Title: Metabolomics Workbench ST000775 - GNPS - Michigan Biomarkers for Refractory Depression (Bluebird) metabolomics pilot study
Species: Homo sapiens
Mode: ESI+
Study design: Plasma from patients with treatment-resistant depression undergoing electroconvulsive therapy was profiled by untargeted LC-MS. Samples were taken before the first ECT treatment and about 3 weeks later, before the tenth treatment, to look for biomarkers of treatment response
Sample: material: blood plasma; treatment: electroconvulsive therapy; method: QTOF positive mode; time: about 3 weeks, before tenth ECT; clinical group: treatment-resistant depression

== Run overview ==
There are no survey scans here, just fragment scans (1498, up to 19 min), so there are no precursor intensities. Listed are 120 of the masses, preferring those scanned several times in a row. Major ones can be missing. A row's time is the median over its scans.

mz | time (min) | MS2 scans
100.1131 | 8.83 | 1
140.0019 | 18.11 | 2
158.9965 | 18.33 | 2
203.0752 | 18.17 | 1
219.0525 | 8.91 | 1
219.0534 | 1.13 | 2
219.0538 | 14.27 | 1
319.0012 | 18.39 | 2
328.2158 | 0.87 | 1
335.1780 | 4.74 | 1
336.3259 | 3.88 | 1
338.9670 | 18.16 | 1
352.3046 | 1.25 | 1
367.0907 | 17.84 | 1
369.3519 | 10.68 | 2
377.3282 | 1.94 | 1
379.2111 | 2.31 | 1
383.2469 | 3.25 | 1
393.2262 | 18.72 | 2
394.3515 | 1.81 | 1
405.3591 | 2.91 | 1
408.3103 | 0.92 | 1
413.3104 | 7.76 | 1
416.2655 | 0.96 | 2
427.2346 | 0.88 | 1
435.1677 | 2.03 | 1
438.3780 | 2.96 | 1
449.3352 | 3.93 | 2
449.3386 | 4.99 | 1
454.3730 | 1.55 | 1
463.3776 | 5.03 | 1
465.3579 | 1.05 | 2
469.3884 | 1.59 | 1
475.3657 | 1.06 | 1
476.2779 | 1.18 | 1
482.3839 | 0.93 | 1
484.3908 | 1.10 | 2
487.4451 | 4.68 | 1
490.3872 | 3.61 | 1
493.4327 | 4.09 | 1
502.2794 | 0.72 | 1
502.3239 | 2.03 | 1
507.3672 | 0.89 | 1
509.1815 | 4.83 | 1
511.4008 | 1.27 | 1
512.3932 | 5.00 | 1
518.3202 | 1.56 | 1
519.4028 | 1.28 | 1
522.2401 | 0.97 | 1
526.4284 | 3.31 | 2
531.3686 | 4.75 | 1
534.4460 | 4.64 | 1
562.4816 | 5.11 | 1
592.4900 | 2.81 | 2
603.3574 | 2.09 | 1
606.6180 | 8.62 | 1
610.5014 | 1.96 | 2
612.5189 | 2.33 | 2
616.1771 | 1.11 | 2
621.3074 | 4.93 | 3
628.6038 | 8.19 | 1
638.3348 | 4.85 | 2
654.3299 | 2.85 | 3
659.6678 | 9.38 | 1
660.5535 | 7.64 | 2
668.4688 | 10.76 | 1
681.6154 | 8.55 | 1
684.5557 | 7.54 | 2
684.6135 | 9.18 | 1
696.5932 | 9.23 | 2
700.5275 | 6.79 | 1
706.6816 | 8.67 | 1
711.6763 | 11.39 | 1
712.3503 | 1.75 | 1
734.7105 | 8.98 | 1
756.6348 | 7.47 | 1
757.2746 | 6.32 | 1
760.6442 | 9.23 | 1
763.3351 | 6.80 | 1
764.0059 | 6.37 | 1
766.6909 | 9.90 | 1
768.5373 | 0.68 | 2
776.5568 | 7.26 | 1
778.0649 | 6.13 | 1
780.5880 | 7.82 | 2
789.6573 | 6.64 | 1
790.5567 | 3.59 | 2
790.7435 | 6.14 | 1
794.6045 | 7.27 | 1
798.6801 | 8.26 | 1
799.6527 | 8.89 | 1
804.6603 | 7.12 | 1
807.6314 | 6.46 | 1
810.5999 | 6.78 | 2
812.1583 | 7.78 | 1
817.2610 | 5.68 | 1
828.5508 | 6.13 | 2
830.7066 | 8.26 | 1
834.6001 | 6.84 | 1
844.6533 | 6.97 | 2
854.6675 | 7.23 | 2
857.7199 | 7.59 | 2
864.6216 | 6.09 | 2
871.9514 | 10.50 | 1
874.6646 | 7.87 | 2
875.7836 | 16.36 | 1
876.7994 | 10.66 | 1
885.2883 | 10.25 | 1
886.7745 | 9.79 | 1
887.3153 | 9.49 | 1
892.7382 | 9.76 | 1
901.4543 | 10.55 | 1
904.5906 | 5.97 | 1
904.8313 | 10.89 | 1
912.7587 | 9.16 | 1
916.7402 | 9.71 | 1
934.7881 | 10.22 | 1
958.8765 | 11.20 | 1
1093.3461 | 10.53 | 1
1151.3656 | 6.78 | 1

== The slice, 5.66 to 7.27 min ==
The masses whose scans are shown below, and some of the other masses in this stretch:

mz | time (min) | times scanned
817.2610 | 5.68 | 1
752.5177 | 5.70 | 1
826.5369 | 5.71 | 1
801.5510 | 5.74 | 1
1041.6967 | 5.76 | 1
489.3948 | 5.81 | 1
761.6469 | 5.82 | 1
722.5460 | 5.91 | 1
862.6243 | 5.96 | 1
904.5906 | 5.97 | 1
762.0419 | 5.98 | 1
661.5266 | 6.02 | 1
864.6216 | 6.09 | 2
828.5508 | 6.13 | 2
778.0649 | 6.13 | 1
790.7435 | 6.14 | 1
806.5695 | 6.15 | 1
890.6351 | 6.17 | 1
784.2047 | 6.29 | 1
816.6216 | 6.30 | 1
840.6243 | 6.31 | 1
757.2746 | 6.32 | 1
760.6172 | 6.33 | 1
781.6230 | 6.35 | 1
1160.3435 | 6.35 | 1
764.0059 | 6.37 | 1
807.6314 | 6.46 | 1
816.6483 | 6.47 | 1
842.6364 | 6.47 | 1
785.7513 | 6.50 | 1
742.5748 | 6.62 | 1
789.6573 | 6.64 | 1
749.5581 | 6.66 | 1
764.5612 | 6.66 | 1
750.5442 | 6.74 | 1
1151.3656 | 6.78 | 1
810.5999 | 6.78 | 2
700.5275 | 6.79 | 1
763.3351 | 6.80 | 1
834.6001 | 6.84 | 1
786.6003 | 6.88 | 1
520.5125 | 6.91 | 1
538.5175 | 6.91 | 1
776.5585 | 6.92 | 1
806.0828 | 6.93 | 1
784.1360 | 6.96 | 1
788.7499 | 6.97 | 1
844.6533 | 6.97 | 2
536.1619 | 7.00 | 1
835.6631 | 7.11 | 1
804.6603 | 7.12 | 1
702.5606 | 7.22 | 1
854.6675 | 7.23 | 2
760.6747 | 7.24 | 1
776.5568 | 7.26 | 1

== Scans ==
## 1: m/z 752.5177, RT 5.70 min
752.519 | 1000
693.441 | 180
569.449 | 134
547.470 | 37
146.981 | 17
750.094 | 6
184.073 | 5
The ion is C40H76NNaO8P+.

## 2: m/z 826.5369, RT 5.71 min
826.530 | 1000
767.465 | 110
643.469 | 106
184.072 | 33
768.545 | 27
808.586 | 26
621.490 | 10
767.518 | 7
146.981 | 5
C46H78NNaO8P+; most likely C46H78NO8P as [M+Na]+. No structure assigned. Estimated probability 0.99. Likely class: Glycerophospholipids.
Fragment ions: 826.530 C46H78NNaO8P+ precursor; 767.465 C43H69NaO8P+ loss of C3H9N; 146.981 C2H5NaO4P+

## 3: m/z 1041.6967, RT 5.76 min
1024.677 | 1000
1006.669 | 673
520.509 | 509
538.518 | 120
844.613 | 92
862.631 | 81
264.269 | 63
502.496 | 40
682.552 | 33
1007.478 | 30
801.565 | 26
C52H101N2O18+; most likely C52H97NO18 as [M+NH4]+. No structure assigned. Estimated probability 0.98. Likely class: Sphingolipids.
Fragment ions: 1024.677 C52H98NO18+ loss of NH3; 1006.669 C52H96NO17+ loss of H2O + NH3; 862.631 C46H88NO13+; 844.613 C46H86NO12+; 264.269 C18H34N+

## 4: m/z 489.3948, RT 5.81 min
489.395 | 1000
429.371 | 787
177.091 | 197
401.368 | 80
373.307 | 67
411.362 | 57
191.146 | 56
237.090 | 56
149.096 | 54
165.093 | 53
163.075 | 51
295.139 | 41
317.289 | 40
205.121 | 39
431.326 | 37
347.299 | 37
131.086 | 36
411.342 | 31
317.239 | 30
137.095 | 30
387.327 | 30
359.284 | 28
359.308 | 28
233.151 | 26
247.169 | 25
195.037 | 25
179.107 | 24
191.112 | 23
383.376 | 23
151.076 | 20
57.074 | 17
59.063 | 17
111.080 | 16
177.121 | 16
The ion is C31H53O4+. Estimated probability 0.98.
Fragment ions: 489.395 C31H53O4+ precursor; 429.371 C29H49O2+ loss of C2H4O2; 411.362 C29H47O+ loss of C2H6O3; 177.091 C11H13O2+; 163.075 C10H11O2+; 149.096 C10H13O+; 131.086 C10H11+

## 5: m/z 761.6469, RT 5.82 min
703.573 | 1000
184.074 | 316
Likely the lipid SM 38:0;O2 (C43H89N2O6P, [M+H]+). Estimated probability 0.74.
Fragment ions: 703.573 C39H80N2O6P+ loss of C4H10; 184.074 C5H15NO4P+

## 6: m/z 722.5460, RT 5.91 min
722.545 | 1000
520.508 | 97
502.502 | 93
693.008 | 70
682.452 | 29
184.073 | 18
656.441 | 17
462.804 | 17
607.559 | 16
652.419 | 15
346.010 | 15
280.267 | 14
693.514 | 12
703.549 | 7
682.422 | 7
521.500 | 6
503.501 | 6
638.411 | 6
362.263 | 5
Best ion formula, uncertain: C40H78NNaO6P+. This ion alone may not settle the call. Estimated probability 0.55.
Fragment ions: 722.545 C40H78NNaO6P+ precursor; 502.502 C34H64NO+

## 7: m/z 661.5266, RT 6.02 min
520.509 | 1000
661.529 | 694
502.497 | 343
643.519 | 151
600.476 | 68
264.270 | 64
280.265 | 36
Likely the lipid PE-Cer 34:1;O2 (C36H73N2O6P, [M+H]+). Estimated probability 0.73.
Fragment ions: 661.529 C36H74N2O6P+ precursor; 643.519 C36H72N2O5P+ loss of H2O; 600.476 C34H67NO5P+ loss of C2H7NO; 520.509 C34H66NO2+; 502.497 C34H64NO+; 264.270 C18H34N+

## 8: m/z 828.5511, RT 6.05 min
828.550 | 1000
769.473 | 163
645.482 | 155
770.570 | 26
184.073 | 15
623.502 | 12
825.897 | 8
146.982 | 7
The ion is C46H80NNaO8P+.

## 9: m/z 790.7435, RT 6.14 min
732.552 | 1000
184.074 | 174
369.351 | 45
Best ion formula, uncertain: C54H96NO2+. Some main peaks are unassigned, so the spectrum may be mixed.

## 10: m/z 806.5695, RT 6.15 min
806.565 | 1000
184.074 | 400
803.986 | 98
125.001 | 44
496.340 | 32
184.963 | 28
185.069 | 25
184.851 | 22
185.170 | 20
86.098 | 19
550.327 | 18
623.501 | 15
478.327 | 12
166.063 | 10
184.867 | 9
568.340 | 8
Lipid: PC 38:6 (C46H80NO8P, [M+H]+). Only the total of carbons and double bonds is known.
Fragment ions: 806.565 C46H81NO8P+ precursor; 550.327 C30H49NO6P+; 184.074 C5H15NO4P+; 125.001 C2H6O4P+

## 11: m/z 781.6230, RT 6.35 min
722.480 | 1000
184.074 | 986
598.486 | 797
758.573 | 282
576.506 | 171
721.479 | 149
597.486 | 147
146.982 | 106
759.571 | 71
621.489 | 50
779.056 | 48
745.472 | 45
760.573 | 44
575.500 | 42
Best ion formula, uncertain: C45H86N2O6P+. This scan alone may not settle the call.

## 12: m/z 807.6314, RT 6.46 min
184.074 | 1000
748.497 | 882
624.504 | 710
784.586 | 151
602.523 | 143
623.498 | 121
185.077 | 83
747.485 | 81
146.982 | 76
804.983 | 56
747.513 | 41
A weak lead: SM 42:5;O2, C47H87N2O6P, [M+H]+. Estimated probability 0.68.
Fragment ions: 184.074 C5H15NO4P+

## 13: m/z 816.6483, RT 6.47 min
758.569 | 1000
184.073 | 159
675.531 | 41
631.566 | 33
C46H91NO8P+; most likely C46H90NO8P as [M+H]+. No structure assigned. Estimated probability 0.88. Likely class: Glycerophospholipids.
Fragment ions: 758.569 C42H81NO8P+ loss of C4H10; 675.531 C38H76O7P+; 184.073 C5H15NO4P+

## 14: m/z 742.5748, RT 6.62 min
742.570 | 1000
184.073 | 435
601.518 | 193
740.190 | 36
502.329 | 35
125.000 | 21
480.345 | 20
Level 3: PC O-34:3 | C42H80NO7P | [M+H]+.
Fragment ions: 742.570 C42H81NO7P+ precursor; 601.518 C39H69O4+; 502.329 C26H49NO6P+; 480.345 C24H51NO6P+; 184.073 C5H15NO4P+; 125.000 C2H6O4P+

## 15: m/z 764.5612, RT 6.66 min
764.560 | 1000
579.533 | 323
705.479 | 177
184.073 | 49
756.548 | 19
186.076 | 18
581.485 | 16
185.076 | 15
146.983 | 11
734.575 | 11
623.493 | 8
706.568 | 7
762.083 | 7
Elutes with scan 14, and together they fit one molecule, C42H80NO7P, as [M+H]+ there and [M+Na]+ here. A weak lead: PC O-34:3, C42H80NO7P, [M+Na]+. This ion alone may not settle the call. Estimated probability 0.70.
Fragment ions: 764.560 C42H80NNaO7P+ precursor; 186.076 C8H12NO4+

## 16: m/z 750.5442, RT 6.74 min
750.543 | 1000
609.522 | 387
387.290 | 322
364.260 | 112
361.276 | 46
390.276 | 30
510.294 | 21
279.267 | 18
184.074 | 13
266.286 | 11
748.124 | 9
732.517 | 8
The ion is C43H77NO7P+. Estimated probability 1.00. Likely class: Glycerophospholipids.
Fragment ions: 750.543 C43H77NO7P+ precursor; 390.276 C20H41NO4P+; 387.290 C25H39O3+; 364.260 C18H39NO4P+; 361.276 C23H37O3+; 279.267 C19H35O+

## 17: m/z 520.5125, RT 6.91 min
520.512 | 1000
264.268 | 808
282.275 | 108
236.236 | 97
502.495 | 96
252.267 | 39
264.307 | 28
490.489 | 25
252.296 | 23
Likely the lipid Cer 34:1;O2 (C34H67NO3, [M+H-H2O]+). Estimated probability 0.72.
Fragment ions: 520.512 C34H66NO2+ precursor; 264.268 C18H34N+; 252.267 C17H34N+; 236.236 C16H30N+

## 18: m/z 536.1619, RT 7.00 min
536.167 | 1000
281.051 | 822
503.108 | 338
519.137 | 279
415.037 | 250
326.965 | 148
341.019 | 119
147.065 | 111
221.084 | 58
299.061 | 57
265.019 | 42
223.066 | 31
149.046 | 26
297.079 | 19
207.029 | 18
Reads as siloxane background ion. Estimated probability 0.95.

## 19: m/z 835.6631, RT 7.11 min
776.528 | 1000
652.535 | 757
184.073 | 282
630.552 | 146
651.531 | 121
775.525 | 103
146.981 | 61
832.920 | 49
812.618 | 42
Best ion formula, uncertain: C49H92N2O6P+.

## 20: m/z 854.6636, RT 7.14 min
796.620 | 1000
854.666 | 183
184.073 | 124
C49H93NO8P+; most likely C49H92NO8P as [M+H]+. No structure assigned. Estimated probability 0.74.
Fragment ions: 854.666 C49H93NO8P+ precursor; 796.620 C46H87NO7P+ loss of C3H6O; 184.073 C5H15NO4P+

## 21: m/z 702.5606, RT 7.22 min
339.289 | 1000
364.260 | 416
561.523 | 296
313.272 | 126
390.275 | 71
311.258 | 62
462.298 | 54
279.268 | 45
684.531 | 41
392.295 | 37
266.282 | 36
Candidate ion formulas, none certain: C43H76NO6+ 0.19. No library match.

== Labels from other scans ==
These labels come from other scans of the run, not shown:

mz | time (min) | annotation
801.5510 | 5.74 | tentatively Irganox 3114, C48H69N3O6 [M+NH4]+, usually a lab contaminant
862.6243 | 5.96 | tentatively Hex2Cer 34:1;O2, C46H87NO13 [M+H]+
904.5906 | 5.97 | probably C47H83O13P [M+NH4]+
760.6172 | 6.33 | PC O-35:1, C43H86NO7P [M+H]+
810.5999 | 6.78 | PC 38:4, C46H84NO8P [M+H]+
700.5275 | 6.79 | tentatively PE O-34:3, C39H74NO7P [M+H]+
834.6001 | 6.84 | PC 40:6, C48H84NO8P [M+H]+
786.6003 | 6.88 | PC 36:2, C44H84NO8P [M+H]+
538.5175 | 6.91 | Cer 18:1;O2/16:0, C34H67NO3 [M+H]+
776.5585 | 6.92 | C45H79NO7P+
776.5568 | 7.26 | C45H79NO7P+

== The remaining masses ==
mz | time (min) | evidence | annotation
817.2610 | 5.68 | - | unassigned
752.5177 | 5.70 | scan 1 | probably C40H76NNaO8P+
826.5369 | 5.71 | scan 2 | probably C46H78NO8P [M+Na]+
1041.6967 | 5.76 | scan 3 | probably C52H97NO18 [M+NH4]+
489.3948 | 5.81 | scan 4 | C31H53O4+
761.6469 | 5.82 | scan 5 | likely SM 38:0;O2, C43H89N2O6P [M+H]+
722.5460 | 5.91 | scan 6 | tentatively C40H78NNaO6P+
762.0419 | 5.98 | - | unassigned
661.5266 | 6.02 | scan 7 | likely PE-Cer 34:1;O2, C36H73N2O6P [M+H]+
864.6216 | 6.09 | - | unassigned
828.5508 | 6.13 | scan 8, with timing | probably [M+Na]+ of the molecule that gives 806.5695 (PC 38:6)
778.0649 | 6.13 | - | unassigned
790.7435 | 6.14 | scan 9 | tentatively C54H96NO2+ (the spectrum may be mixed)
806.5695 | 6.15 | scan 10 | PC 38:6, C46H80NO8P [M+H]+
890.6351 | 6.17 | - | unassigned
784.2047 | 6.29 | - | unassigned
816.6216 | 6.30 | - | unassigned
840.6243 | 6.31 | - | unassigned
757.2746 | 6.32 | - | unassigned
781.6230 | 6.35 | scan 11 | tentatively C45H86N2O6P+
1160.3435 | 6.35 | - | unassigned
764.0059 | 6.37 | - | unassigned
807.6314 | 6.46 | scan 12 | tentatively SM 42:5;O2, C47H87N2O6P [M+H]+
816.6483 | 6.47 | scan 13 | probably C46H90NO8P [M+H]+
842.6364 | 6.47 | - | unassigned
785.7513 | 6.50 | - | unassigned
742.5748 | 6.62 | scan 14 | PC O-34:3, C42H80NO7P [M+H]+
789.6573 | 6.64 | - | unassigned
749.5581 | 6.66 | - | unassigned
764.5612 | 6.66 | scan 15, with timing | probably [M+Na]+ of the molecule that gives 742.5748 (PC O-34:3)
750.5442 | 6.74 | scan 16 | C43H77NO7P+
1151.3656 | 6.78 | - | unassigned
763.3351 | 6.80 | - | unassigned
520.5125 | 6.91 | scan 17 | likely Cer 34:1;O2, C34H67NO3 [M+H-H2O]+
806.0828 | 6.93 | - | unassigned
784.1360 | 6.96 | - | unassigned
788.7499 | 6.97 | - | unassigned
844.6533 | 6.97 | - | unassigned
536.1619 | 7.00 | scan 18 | probably a siloxane background ion
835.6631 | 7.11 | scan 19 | tentatively C49H92N2O6P+
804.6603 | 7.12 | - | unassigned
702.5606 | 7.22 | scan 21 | unassigned
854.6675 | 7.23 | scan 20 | probably C49H92NO8P [M+H]+
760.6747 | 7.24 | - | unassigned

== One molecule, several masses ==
- At 6.15 min, 2 masses probably come from one molecule, PC 38:6 (C46H80NO8P): 806.5695 [M+H]+ and 828.5508 [M+Na]+.
- At 6.62 min, 2 masses probably come from one molecule, PC O-34:3 (C42H80NO7P): 742.5748 [M+H]+ and 764.5612 [M+Na]+.